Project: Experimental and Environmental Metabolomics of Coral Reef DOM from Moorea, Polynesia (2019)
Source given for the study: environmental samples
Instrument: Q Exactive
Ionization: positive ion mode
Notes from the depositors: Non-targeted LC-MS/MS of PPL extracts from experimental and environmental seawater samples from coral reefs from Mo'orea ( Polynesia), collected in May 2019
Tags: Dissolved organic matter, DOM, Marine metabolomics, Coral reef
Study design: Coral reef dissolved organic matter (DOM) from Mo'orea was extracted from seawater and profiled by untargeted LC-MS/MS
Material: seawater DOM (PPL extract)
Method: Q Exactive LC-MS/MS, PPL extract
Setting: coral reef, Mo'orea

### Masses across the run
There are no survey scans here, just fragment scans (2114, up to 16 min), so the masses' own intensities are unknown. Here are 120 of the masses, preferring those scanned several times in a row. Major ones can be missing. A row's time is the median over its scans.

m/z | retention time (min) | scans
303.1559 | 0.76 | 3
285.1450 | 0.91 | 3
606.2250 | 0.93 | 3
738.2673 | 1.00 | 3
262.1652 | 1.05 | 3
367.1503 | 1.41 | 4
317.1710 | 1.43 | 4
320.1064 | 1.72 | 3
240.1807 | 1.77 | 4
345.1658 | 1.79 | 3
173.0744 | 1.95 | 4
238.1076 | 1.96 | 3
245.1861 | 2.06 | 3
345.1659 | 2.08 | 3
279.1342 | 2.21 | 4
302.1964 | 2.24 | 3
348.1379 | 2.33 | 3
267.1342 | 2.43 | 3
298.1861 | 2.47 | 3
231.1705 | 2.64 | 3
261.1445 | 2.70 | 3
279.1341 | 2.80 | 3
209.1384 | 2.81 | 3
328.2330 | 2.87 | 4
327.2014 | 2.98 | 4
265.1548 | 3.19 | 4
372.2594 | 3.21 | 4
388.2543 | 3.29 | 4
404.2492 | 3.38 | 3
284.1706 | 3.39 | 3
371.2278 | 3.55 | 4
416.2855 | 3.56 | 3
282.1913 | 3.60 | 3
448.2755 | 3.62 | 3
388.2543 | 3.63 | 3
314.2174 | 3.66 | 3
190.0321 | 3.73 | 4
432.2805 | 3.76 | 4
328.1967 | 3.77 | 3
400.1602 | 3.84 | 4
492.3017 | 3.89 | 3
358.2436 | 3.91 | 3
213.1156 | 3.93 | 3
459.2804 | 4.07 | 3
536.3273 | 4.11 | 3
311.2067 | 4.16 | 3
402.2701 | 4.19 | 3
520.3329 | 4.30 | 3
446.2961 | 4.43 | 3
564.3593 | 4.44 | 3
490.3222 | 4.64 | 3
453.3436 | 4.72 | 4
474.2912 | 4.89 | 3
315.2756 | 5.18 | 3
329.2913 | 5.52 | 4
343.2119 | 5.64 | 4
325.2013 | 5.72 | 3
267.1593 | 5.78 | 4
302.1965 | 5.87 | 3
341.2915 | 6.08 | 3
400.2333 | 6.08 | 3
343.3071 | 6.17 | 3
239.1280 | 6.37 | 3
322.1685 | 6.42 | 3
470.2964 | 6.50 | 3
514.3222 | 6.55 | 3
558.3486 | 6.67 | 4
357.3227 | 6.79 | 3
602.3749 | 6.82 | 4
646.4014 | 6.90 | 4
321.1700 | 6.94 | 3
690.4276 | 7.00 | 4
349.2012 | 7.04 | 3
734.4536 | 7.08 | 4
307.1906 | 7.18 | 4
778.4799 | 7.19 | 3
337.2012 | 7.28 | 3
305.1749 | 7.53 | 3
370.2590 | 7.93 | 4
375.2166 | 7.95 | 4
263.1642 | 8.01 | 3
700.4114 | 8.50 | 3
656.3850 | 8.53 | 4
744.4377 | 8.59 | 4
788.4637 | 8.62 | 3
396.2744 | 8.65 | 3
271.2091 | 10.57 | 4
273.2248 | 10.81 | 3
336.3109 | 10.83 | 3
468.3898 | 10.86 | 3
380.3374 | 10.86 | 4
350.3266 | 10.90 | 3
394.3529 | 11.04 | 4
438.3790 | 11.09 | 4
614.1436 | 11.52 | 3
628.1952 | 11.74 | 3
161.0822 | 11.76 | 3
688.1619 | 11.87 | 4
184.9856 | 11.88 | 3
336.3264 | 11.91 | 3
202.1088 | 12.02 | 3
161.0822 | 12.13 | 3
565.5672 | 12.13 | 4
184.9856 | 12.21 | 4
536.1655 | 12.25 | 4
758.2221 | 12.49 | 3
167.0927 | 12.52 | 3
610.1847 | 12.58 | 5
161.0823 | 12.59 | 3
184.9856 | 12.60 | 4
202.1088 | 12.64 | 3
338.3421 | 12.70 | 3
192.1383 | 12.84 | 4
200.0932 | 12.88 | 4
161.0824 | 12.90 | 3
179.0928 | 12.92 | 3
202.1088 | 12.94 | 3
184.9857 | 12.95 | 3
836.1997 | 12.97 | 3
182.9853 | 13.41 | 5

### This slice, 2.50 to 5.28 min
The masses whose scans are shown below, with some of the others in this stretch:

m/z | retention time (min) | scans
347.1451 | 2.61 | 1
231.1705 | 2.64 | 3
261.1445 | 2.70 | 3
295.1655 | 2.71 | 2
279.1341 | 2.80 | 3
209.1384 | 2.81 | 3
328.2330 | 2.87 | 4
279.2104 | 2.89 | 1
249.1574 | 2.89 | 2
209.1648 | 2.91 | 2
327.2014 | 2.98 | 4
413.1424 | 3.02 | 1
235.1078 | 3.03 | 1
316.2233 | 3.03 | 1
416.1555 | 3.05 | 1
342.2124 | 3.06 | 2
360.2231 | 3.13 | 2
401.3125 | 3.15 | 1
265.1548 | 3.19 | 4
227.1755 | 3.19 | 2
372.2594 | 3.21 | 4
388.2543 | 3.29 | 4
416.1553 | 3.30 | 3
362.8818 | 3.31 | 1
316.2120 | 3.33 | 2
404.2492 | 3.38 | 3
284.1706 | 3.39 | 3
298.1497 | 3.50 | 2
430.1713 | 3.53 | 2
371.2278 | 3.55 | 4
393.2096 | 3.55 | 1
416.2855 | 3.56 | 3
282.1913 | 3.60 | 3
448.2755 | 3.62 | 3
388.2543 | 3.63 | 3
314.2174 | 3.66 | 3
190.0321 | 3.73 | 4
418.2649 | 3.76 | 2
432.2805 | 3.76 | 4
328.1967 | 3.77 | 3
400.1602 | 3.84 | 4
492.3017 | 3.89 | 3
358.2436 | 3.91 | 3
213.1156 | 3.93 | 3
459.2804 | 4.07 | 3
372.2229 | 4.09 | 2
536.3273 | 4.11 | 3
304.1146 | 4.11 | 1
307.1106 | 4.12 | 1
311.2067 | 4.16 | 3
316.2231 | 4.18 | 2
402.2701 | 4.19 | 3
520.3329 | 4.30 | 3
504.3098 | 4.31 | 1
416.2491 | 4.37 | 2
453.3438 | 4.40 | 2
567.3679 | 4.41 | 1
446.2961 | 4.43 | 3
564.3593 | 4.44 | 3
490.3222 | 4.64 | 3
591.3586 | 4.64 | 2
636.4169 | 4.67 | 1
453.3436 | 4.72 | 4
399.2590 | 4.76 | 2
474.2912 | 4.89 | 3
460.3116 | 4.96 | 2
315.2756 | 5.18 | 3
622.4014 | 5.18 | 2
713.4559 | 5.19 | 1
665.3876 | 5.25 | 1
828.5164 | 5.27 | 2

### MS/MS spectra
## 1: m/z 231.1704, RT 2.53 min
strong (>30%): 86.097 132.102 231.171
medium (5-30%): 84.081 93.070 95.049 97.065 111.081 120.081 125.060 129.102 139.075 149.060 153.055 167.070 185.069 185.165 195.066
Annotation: Losses from the precursor: CH2O2 to 185.165. Likely formula C11H22N2O3 ([M+H]+, ion C11H23N2O3+). A better scan would help confirm this. Estimated probability 0.76.

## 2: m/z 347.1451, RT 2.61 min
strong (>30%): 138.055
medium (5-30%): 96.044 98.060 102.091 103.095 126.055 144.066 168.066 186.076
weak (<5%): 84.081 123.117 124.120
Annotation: Losses from the precursor: C8H13NO5 to 144.066. Fragment formulas: 138.055 C7H8NO2+, 102.091 C5H12NO+. [M+H-H2O]+ of C14H24N2O9; probably (NAM)-A, CC(=O)NC1C(O)OC(CO)C(O)C1OC(C)C(=O)NC(C)C(=O)O or a near isomer. Estimated probability 0.77. Class: Organooxygen compounds.
Structure candidates for C14H24N2O9 [M+H-H2O]+, most likely first:
0.50 (NAM)-A, CC(=O)NC1C(O)OC(CO)C(O)C1OC(C)C(=O)NC(C)C(=O)O
0.50 not listed

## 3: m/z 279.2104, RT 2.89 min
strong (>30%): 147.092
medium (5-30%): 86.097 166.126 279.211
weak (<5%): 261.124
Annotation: Fragments with one fitting formula: 86.097 C5H12N+.

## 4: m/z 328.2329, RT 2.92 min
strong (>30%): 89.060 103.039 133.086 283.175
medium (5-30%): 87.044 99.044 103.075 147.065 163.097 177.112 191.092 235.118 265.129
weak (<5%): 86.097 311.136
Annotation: Fragments: 283.175 C12H27O7+, 133.086 C6H13O3+, 103.075 C5H11O2+, 103.039 C4H7O3+, 89.060 C4H9O2+, 87.044 C4H7O2+. Likely formula C14H30O7 ([M+NH4]+, ion C14H34NO7+). Estimated probability 0.91. Class: Organooxygen compounds.

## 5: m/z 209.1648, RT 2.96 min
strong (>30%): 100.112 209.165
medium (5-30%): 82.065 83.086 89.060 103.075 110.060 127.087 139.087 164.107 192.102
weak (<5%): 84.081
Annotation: Assigned product ions: 164.107 C10H14NO+, 139.087 C7H11N2O+, 110.060 C6H8NO+, 100.112 C6H14N+, 83.086 C6H11+, 82.065 C5H8N+. The ion is C12H21N2O+. Estimated probability 0.91.

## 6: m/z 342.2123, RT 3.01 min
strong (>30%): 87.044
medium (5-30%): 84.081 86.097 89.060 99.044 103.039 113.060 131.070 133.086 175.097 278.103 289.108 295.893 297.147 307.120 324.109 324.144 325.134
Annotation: Fragments: 131.070 C6H11O3+, 89.060 C4H9O2+, 87.044 C4H7O2+. Likely formula C14H28O8 ([M+NH4]+, ion C14H32NO8+). Estimated probability 0.97.

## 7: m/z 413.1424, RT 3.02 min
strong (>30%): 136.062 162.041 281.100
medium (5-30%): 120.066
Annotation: Assigned ions: 281.100 C10H13N6O4+, 162.041 C6H4N5O+, 136.062 C5H6N5+. Level 2: N6-Threonylcarbamoyladenosine | C15H20N6O8 | [M+H]+ | CC(O)C(NC(=O)Nc1ncnc2c1ncn2C1OC(CO)C(O)C1O)C(=O)O

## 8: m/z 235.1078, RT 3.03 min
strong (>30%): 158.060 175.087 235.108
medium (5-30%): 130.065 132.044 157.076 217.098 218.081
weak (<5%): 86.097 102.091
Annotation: Assigned ions: 175.087 C10H11N2O+, 158.060 C10H8NO+. Likely formula C12H14N2O3 ([M+H]+, ion C12H15N2O3+). Estimated probability 0.93.
Structure candidates for C12H14N2O3 [M+H]+, most likely first:
0.15 COC(=O)C(N)CC1C(=O)Nc2ccccc21 (in silico)
0.05 COC(=O)CC1c2ccccc2NC(=O)C1N
0.05 COC(=O)C1CC2c3ccccc3NOC2N1
0.05 COC(=O)C1CC2(O)c3ccccc3NC2N1
0.70 not listed

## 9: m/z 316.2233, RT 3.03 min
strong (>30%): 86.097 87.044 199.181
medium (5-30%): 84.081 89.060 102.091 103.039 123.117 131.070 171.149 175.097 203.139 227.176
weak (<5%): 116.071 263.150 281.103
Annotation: Tentative composition C15H30N3O4+. The call may need more than this one scan. Estimated probability 0.80.

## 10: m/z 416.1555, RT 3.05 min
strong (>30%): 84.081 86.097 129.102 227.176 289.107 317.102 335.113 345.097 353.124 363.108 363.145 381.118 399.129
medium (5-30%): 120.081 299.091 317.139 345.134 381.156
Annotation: Assigned product ions: 399.129 C18H23O10+, 381.118 C18H21O9+, 363.108 C18H19O8+, 345.097 C18H17O7+, 335.113 C17H19O7+, 317.102 C17H17O6+. The ion is C18H26NO10+. Estimated probability 1.00.

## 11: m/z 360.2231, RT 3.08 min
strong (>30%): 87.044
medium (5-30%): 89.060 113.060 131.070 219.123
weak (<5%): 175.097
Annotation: The ion is C14H34NO9+. This ion alone may not settle the call. Estimated probability 0.95.

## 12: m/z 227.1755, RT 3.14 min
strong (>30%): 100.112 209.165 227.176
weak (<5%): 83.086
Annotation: Fragments: 209.165 C12H21N2O+, 100.112 C6H14N+. The ion is C12H23N2O2+. Estimated probability 1.00.

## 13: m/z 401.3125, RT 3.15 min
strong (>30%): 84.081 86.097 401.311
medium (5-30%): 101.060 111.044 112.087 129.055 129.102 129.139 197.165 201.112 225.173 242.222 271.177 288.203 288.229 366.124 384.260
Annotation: Fragments with one fitting formula: 129.139 C7H17N2+, 129.055 C6H9O3+, 111.044 C6H7O2+, 86.097 C5H12N+, 84.081 C5H10N+. Ranked ion formulas (unconfirmed): C20H41N4O4+, score 0.33.

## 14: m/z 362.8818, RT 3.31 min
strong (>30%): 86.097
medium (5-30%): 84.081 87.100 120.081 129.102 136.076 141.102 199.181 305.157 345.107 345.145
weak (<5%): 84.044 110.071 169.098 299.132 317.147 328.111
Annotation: Fragments with one fitting formula: 141.102 C7H13N2O+, 129.102 C6H13N2O+, 120.081 C8H10N+, 86.097 C5H12N+, 84.081 C5H10N+.

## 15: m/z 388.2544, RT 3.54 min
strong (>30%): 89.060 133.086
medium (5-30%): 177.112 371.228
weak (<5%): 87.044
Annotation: Assigned product ions: 133.086 C6H13O3+, 89.060 C4H9O2+. C16H34O9, seen as [M+NH4]+; assigned to Octaethylene glycol, OCCOCCOCCOCCOCCOCCOCCOCCO. Estimated probability 0.91.
Structure candidates for C16H34O9 [M+NH4]+, most likely first:
0.91 Octaethylene glycol, OCCOCCOCCOCCOCCOCCOCCOCCO
0.09 not listed

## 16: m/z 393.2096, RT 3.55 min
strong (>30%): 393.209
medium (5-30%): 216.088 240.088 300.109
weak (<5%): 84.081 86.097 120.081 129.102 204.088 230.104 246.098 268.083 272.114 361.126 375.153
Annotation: Appears at about the same time as scan 15, and the two masses fit one molecule, C16H34O9, as [M+NH4]+ there and [M+Na]+ here. Without that clue: Fragments with one fitting formula: 129.102 C6H13N2O+, 120.081 C8H10N+, 86.097 C5H12N+, 84.081 C5H10N+.

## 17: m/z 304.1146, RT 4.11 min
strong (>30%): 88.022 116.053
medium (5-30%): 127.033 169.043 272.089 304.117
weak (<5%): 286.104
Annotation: Ranked ion formulas (unconfirmed): C12H22N3O2S2+, score 0.63. Top candidate: [M+H]+ of C12H21N3O2S2. Under C12H22N3O2S2+: assigned product ions: 169.043 C7H9N2OS+, 127.033 C5H7N2S+, 116.053 C5H10NS+, 88.022 C3H6NS+.

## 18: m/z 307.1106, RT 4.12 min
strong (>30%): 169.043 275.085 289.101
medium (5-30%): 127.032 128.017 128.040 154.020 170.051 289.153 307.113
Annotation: Losses from the precursor: H2O to 289.101, CH4O to 275.085. Ranked ion formulas (unconfirmed): C15H19N2O3S+, score 0.67. Top candidate: [M+H]+ of C15H18N2O3S. Under C15H19N2O3S+: fragment formulas: 289.101 C15H17N2O2S+, 275.085 C14H15N2O2S+, 169.043 C7H9N2OS+, 128.017 C5H6NOS+.

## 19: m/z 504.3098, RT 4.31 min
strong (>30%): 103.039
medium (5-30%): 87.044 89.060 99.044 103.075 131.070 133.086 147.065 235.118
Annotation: [M+H]+ of C22H46O12, probably undecaethylene glycol, OCCOCCOCCOCCOCCOCCOCCOCCOCCOCCOCCO. What was isolated is the M+1 isotope of that ion. Estimated probability 0.79.

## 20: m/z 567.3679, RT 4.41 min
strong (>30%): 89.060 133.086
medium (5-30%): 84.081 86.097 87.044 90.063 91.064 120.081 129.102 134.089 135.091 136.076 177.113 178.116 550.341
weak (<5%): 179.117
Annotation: Fragments with one fitting formula: 136.076 C8H10NO+, 133.086 C6H13O3+, 89.060 C4H9O2+, 87.044 C4H7O2+, 86.097 C5H12N+.

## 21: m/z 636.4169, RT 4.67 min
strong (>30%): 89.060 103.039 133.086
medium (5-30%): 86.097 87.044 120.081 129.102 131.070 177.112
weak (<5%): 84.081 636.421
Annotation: Fragments: 133.086 C6H13O3+, 103.039 C4H7O3+, 89.060 C4H9O2+. Likely formula C28H58O14 ([M+NH4]+, ion C28H62NO14+). Estimated probability 0.90.
Structure candidates for C28H58O14 [M+NH4]+, most likely first:
0.19 CCOCCOCCOCCOCCOCCOCCOCCOCCOCCOCCOCCOCCOCCO
0.13 OCCOCCOCCOCCOCCOCCOCCCCOCCOCCOCCOCCOCCOCCO (in silico)
0.68 not listed

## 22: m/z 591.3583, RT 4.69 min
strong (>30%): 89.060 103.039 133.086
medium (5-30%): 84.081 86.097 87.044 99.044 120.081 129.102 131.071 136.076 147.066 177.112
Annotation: Fragments with one fitting formula: 133.086 C6H13O3+, 103.039 C4H7O3+, 89.060 C4H9O2+, 87.044 C4H7O2+, 86.097 C5H12N+.

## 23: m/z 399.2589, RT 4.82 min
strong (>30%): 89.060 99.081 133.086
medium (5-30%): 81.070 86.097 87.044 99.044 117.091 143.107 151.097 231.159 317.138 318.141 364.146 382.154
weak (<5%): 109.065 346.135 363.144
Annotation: Fragments with one fitting formula: 133.086 C6H13O3+, 99.081 C6H11O+, 89.060 C4H9O2+, 87.044 C4H7O2+, 81.070 C6H9+.

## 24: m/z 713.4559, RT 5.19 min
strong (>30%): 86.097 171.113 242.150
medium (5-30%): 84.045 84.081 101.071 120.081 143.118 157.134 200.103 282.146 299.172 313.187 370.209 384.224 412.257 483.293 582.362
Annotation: Assigned ions: 483.293 C22H39N6O6+, 242.150 C11H20N3O3+, 171.113 C8H15N2O2+, 86.097 C5H12N+. Tentative composition C33H61N8O9+. Estimated probability 0.53.

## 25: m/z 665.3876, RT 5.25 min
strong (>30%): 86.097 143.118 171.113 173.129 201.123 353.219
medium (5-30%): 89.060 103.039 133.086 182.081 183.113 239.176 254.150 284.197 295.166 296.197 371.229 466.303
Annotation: Fragments with one fitting formula: 173.129 C8H17N2O2+, 171.113 C8H15N2O2+, 143.118 C7H15N2O+, 103.039 C4H7O3+, 86.097 C5H12N+. Ranked ion formulas (unconfirmed): C32H53N6O9+, score 0.37.

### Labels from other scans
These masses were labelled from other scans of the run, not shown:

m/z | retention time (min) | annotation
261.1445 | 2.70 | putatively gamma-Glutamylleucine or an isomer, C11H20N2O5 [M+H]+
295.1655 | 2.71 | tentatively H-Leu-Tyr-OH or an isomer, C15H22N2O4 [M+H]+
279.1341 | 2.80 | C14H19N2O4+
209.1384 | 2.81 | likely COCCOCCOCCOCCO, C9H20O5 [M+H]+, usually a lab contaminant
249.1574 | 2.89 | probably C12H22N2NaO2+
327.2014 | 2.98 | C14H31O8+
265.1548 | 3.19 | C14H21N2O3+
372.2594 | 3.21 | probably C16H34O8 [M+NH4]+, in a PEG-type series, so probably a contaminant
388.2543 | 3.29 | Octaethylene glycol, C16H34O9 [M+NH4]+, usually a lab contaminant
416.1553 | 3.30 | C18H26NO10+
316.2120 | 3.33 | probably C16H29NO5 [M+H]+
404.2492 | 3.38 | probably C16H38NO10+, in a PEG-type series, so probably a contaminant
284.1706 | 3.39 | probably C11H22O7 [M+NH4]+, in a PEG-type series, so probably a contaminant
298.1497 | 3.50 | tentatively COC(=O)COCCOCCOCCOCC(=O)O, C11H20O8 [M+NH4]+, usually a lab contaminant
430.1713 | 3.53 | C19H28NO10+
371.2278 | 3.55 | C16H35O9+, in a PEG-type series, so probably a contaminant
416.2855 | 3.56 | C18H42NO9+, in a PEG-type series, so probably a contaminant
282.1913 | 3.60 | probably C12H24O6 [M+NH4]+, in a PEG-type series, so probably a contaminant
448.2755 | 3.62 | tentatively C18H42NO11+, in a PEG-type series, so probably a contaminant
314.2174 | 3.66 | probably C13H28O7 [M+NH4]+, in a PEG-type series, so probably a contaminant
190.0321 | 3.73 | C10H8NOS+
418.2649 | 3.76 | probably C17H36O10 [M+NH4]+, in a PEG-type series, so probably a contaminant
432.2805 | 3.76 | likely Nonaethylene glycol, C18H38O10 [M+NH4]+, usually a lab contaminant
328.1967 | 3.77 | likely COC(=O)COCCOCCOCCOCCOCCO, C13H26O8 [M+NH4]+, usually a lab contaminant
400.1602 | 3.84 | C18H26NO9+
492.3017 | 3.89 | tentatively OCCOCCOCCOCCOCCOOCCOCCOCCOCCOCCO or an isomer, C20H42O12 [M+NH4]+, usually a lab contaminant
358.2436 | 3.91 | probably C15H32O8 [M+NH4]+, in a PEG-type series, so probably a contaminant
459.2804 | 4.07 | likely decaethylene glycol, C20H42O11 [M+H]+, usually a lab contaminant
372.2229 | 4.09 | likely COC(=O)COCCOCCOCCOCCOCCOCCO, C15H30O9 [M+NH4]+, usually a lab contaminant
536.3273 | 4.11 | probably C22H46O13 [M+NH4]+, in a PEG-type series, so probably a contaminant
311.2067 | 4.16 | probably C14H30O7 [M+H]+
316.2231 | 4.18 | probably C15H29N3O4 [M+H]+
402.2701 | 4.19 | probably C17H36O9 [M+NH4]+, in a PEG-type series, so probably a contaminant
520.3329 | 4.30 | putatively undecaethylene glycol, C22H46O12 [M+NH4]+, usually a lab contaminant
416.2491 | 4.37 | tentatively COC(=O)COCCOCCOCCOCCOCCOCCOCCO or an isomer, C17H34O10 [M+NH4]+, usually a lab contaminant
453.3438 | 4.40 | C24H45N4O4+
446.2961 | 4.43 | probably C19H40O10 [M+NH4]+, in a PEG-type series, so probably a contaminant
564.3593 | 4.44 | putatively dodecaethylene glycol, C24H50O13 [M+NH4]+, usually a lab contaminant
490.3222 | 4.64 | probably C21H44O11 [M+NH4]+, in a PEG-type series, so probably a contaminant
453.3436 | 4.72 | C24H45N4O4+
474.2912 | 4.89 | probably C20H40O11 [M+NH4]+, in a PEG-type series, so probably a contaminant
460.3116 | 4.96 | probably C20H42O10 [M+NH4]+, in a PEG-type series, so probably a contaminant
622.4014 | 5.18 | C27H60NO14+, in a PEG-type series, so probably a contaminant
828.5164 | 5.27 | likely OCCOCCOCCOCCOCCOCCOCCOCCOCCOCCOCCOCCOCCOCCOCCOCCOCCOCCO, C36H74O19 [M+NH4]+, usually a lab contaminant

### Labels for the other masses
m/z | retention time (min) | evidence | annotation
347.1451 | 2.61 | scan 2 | likely (NAM)-A or an isomer, C14H24N2O9 [M+H-H2O]+
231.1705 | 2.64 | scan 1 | probably C11H22N2O3 [M+H]+
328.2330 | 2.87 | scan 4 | probably C14H30O7 [M+NH4]+, in a PEG-type series, so probably a contaminant
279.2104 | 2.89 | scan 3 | no label
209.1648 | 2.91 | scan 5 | C12H21N2O+
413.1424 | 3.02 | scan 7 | putatively N6-Threonylcarbamoyladenosine, C15H20N6O8 [M+H]+
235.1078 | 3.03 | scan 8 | probably C12H14N2O3 [M+H]+
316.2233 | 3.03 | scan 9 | tentatively C15H30N3O4+
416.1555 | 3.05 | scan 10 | C18H26NO10+
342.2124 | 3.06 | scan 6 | probably C14H28O8 [M+NH4]+
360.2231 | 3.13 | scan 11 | probably C14H34NO9+, in a PEG-type series, so probably a contaminant
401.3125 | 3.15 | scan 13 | no label
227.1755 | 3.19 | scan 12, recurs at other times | C12H23N2O2+ (perhaps background, or a peak's tail)
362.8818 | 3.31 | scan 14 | no label
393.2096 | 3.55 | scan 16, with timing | probably [M+Na]+ of the molecule that gives 388.2543 (Octaethylene glycol), usually a lab contaminant
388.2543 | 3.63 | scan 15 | Octaethylene glycol, C16H34O9 [M+NH4]+, usually a lab contaminant
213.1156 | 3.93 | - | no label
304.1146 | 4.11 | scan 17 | no label
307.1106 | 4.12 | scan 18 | no label
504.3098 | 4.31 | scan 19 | perhaps an isotope peak of C22H47O12+
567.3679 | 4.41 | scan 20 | no label
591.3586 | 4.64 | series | probably a PEG-type polymer or detergent, one of a series with steps of C2H4O
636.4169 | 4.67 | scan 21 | probably C28H58O14 [M+NH4]+, in a PEG-type series, so probably a contaminant
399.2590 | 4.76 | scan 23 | no label
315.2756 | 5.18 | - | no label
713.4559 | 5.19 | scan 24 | tentatively C33H61N8O9+
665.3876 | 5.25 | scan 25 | no label

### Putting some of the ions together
- At 3.63 min, 2 masses probably come from one molecule, Octaethylene glycol (C16H34O9), usually a lab contaminant: 388.2543 [M+NH4]+ and 393.2096 [M+Na]+.